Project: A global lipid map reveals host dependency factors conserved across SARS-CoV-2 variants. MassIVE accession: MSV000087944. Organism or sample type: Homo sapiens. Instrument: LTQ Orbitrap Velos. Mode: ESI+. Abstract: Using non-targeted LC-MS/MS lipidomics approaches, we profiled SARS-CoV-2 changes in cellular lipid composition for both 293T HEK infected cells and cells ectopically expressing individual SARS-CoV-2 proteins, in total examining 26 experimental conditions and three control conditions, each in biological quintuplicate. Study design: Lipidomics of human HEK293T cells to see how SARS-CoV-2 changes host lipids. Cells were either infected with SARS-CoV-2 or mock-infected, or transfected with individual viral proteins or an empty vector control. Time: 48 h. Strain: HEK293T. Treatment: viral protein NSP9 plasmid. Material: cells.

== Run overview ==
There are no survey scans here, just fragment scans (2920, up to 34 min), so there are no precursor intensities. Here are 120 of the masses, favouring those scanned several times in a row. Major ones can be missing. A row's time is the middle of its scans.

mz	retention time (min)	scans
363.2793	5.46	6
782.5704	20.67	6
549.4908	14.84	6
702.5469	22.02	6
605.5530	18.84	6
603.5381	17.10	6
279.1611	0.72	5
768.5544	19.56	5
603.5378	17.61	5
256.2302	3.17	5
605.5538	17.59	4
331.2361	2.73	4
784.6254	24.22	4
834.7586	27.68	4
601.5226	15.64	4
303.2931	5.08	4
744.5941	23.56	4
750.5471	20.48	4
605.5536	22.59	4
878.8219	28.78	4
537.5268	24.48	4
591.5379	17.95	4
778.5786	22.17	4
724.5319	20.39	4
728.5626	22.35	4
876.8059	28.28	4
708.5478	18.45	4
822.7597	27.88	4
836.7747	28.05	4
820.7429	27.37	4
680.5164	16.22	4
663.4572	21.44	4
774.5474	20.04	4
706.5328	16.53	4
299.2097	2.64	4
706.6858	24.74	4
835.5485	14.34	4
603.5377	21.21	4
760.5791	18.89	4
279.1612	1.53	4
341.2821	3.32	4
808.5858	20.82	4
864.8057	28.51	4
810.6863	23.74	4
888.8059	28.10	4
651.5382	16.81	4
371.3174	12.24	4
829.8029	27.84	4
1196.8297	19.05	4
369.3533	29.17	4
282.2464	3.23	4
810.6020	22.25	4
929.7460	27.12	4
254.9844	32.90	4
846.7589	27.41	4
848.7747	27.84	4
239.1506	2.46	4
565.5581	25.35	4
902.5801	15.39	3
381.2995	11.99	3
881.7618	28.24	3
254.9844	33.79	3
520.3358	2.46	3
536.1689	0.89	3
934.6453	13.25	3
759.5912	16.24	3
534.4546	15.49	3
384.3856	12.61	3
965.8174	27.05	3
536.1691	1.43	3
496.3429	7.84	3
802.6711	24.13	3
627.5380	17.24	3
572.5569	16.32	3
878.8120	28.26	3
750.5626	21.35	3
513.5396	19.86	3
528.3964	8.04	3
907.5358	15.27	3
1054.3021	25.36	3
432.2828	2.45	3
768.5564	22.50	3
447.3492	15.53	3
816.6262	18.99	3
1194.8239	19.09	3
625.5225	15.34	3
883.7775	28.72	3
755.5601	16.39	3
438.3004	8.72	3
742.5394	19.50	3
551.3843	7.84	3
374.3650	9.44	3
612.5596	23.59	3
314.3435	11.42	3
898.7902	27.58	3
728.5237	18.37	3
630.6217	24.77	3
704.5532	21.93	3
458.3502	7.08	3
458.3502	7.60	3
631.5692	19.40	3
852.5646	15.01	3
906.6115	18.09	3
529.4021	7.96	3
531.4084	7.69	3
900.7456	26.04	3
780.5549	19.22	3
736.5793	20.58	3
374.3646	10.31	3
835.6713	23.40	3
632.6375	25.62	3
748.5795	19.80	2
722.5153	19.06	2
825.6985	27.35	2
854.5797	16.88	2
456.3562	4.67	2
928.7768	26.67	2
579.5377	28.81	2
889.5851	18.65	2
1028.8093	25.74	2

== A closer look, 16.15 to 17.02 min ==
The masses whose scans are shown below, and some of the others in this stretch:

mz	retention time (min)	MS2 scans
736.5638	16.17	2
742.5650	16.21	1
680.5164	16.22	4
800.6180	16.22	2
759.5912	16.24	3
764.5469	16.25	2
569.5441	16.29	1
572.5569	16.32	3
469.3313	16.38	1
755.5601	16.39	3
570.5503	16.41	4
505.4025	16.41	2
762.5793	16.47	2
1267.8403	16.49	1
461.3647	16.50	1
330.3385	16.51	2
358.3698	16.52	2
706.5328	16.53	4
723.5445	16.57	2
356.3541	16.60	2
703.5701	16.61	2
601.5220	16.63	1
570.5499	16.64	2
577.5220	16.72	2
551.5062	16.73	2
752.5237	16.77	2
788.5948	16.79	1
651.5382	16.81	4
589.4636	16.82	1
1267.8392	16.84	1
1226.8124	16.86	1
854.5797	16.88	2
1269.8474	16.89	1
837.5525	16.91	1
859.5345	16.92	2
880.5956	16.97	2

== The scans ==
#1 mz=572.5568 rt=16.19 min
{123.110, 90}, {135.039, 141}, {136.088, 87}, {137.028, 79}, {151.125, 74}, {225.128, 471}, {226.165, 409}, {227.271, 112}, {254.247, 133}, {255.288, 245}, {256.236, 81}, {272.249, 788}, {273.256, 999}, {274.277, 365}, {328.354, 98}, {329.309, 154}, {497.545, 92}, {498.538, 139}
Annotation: Fragments with one fitting formula: 136.088 C7H10N3+.

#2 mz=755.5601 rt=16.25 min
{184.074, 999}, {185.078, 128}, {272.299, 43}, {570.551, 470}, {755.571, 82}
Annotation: Tentative formulas, best first: C45H75N2O7+ 0.24.

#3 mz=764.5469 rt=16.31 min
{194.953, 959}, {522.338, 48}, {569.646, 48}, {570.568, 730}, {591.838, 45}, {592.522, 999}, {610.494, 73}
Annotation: Ion formula probably C40H79NO10P+. A better scan would help confirm this.

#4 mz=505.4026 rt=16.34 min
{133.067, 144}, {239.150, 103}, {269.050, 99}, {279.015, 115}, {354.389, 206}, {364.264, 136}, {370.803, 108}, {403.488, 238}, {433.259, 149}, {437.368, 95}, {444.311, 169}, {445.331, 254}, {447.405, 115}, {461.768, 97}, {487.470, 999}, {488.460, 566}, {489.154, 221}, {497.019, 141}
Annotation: Ion formula probably C30H53N2O4+. A better scan would help confirm this. Much of the strong signal is not assigned to this ion.

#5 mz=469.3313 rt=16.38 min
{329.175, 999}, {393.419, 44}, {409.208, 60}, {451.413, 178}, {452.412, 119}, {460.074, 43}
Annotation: Ion formula probably C28H46NaO4+.

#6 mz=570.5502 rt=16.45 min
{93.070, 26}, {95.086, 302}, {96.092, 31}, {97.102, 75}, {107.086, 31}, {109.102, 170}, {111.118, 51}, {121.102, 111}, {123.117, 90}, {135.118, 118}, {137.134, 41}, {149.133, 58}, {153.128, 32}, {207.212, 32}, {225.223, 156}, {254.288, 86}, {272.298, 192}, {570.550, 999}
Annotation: Ion formula probably C35H72NO4+. A better scan would help confirm this. (p = 0.58).
Assigned peaks:
- 93.070: C7H9+
- 95.086: C7H11+
- 97.102: C7H13+
- 107.086: C8H11+
- 109.102: C8H13+
- 111.118: C8H15+
- 121.102: C9H13+
- 123.117: C9H15+
- 135.118: C10H15+
- 137.134: C10H17+
- 149.133: C11H17+
- 153.128: C10H17O+
- 207.212: C15H27+
- 225.223: C15H29O+
- 570.550: C35H72NO4+ (precursor)

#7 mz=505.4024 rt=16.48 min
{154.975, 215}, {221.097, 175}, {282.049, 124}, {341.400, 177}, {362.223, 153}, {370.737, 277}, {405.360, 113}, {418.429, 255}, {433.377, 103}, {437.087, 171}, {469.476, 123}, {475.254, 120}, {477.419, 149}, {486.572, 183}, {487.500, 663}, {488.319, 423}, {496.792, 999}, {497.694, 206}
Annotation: Ion formula probably C30H53N2O4+. A better scan would help confirm this. Much of the strong signal is not assigned to this ion.

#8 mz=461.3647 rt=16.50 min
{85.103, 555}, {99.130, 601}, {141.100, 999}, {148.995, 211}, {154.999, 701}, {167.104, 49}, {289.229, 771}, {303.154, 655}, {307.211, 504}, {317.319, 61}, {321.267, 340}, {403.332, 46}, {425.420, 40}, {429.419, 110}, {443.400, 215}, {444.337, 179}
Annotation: Composition C29H49O4+; not identified further. A better scan would help confirm this. Much of the strong signal is not assigned to this ion.

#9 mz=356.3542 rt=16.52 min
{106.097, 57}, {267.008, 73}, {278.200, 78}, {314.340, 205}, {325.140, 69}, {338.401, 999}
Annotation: Composition C22H46NO2+; not identified further. Much of the strong signal is not assigned to this ion.

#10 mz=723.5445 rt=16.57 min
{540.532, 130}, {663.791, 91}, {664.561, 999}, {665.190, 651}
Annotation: Composition C39H77N2NaO6P+; not identified further. A better scan would help confirm this.

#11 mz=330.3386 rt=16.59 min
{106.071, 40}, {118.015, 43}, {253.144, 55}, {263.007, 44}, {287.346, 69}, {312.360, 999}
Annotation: Composition C20H44NO2+; not identified further. A better scan would help confirm this. Much of the strong signal is not assigned to this ion.

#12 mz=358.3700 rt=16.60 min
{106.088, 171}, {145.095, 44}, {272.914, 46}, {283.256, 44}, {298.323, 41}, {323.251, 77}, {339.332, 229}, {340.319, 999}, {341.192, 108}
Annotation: Ion formula probably C22H48NO2+. A better scan would help confirm this.

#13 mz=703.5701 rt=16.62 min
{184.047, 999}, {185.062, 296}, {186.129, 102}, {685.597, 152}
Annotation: Ion formula probably C47H75O4+. A better scan would help confirm this. Much of the strong signal is not assigned to this ion.

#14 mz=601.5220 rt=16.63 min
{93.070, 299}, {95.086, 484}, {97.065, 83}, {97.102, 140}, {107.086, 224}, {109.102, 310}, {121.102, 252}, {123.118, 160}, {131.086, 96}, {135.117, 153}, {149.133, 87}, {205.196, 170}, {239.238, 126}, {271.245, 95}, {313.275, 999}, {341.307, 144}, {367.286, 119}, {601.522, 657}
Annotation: Ion formula probably C39H69O4+.
Assigned peaks:
- 93.070: C7H9+
- 95.086: C7H11+
- 97.065: C6H9O+
- 97.102: C7H13+
- 107.086: C8H11+
- 109.102: C8H13+
- 121.102: C9H13+
- 123.118: C9H15+
- 131.086: C10H11+
- 135.117: C10H15+
- 149.133: C11H17+
- 205.196: C15H25+
- 239.238: C16H31O+
- 271.245: C20H31+
- 313.275: C19H37O3+
- 341.307: C21H41O3+
- 367.286: C22H39O4+
- 601.522: C39H69O4+ (precursor)

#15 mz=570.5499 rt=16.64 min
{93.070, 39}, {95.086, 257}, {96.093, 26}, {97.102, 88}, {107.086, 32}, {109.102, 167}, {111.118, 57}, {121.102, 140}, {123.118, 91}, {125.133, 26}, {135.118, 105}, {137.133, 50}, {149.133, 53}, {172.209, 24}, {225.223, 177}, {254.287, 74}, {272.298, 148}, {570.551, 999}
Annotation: Ion formula probably C35H72NO4+. A better scan would help confirm this. (p = 0.70).
Assigned peaks:
- 93.070: C7H9+
- 95.086: C7H11+
- 97.102: C7H13+
- 107.086: C8H11+
- 109.102: C8H13+
- 111.118: C8H15+
- 121.102: C9H13+
- 123.118: C9H15+
- 125.133: C9H17+
- 135.118: C10H15+
- 137.133: C10H17+
- 149.133: C11H17+
- 225.223: C15H29O+
- 570.551: C35H72NO4+ (precursor)

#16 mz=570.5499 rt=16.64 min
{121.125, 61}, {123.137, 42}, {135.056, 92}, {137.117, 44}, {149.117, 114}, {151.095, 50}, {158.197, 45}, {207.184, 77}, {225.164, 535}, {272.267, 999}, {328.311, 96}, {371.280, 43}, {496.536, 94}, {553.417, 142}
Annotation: Ion formula probably C35H72NO4+. A better scan would help confirm this. Much of the strong signal is not assigned to this ion.

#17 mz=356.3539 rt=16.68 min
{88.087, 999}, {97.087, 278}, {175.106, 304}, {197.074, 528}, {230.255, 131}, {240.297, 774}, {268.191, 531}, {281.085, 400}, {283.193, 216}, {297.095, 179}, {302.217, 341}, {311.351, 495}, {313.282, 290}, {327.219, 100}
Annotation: Composition C22H46NO2+; not identified further. Much of the strong signal is not assigned to this ion.

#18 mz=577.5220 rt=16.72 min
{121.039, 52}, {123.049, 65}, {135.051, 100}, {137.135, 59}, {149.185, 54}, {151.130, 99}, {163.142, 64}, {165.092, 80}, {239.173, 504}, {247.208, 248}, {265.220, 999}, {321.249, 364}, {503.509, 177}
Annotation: Composition C37H69O4+; not identified further. A better scan would help confirm this. Much of the strong signal is not assigned to this ion.

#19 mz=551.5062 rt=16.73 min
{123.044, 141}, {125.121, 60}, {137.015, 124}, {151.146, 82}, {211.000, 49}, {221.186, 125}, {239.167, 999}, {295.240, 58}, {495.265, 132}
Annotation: Ion formula probably C35H67O4+. A better scan would help confirm this. Much of the strong signal is not assigned to this ion.

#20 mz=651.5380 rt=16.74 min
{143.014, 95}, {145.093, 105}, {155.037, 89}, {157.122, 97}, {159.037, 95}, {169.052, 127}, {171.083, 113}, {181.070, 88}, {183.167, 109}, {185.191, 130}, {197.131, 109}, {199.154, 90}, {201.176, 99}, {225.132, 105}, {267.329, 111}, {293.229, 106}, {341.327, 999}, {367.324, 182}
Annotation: Composition C43H71O4+; not identified further. A better scan would help confirm this. Much of the strong signal is not assigned to this ion.

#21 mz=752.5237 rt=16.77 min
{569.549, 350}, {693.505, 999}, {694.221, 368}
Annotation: Composition C40H76NNaO8P+; not identified further. A better scan would help confirm this.

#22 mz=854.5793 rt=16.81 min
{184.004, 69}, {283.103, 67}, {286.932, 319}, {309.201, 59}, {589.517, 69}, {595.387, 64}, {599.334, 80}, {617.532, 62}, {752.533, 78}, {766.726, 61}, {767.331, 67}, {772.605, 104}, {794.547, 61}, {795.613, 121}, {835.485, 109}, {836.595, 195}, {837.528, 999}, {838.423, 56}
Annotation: Ion formula probably C43H85NO13P+. A better scan would help confirm this.

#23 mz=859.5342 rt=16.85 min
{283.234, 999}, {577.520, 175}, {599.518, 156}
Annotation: Ion formula probably C43H81NaO13P+. Much of the strong signal is not assigned to this ion.

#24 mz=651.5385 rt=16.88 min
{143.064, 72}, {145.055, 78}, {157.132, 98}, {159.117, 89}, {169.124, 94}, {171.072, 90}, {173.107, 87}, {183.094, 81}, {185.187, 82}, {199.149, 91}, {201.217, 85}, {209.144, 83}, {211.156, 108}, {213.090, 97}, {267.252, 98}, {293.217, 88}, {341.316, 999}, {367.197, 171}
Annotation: Ion formula probably C43H71O4+. A better scan would help confirm this. Much of the strong signal is not assigned to this ion.

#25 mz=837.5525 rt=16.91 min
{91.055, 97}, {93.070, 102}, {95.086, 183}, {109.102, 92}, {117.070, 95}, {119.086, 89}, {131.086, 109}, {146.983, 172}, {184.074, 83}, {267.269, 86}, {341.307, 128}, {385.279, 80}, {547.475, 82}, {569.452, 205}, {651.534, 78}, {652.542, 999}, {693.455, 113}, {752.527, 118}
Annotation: Ion formula probably C46H79NO10P+. The selected precursor is its M+1 isotope peak.

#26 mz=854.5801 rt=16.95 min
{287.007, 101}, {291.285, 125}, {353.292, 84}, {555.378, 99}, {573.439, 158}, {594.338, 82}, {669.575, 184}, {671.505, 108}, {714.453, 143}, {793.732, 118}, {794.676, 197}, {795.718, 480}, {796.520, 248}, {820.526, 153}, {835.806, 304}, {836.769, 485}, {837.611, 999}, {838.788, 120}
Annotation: Ion formula probably C43H85NO13P+. A better scan would help confirm this. Much of the strong signal is not assigned to this ion.

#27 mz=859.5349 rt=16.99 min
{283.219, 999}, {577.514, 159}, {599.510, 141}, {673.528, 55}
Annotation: Ion formula probably C43H81NaO13P+. A better scan would help confirm this.

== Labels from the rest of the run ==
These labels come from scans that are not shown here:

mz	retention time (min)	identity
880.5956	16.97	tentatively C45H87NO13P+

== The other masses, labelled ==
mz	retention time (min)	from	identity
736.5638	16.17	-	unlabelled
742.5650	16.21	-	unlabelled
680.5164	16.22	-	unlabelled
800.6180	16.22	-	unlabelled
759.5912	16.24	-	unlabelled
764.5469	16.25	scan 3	tentatively C40H79NO10P+
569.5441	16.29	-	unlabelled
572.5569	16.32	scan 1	unlabelled
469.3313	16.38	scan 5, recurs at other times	tentatively C28H46NaO4+ (perhaps background, or a peak's tail)
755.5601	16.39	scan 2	unlabelled
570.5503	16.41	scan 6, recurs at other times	tentatively C35H72NO4+ (perhaps background, or a peak's tail)
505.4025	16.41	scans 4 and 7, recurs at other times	tentatively C30H53N2O4+ (the spectrum may be mixed) (perhaps background, or a peak's tail)
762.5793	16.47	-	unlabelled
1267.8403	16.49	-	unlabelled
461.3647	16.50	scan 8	probably C29H49O4+ (the spectrum may be mixed)
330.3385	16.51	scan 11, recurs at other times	probably C20H44NO2+ (the spectrum may be mixed) (perhaps background, or a peak's tail)
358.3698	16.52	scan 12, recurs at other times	tentatively C22H48NO2+ (perhaps background, or a peak's tail)
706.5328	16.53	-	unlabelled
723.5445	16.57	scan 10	probably C39H77N2NaO6P+
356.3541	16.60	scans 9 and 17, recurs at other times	probably C22H46NO2+ (the spectrum may be mixed) (perhaps background, or a peak's tail)
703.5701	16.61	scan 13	tentatively C47H75O4+ (the spectrum may be mixed)
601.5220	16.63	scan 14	tentatively C39H69O4+
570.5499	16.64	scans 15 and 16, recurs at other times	tentatively C35H72NO4+ (perhaps background, or a peak's tail)
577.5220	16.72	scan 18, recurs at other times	probably C37H69O4+ (the spectrum may be mixed) (perhaps background, or a peak's tail)
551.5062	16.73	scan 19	tentatively C35H67O4+ (the spectrum may be mixed)
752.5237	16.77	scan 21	probably C40H76NNaO8P+
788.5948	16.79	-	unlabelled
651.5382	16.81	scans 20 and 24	probably C43H71O4+ (the spectrum may be mixed)
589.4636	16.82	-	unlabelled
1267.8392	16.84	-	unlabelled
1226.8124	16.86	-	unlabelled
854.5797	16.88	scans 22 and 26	tentatively C43H85NO13P+
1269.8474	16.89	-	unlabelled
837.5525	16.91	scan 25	perhaps an isotope peak of C46H79NO10P+
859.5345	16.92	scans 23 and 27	tentatively C43H81NaO13P+ (the spectrum may be mixed)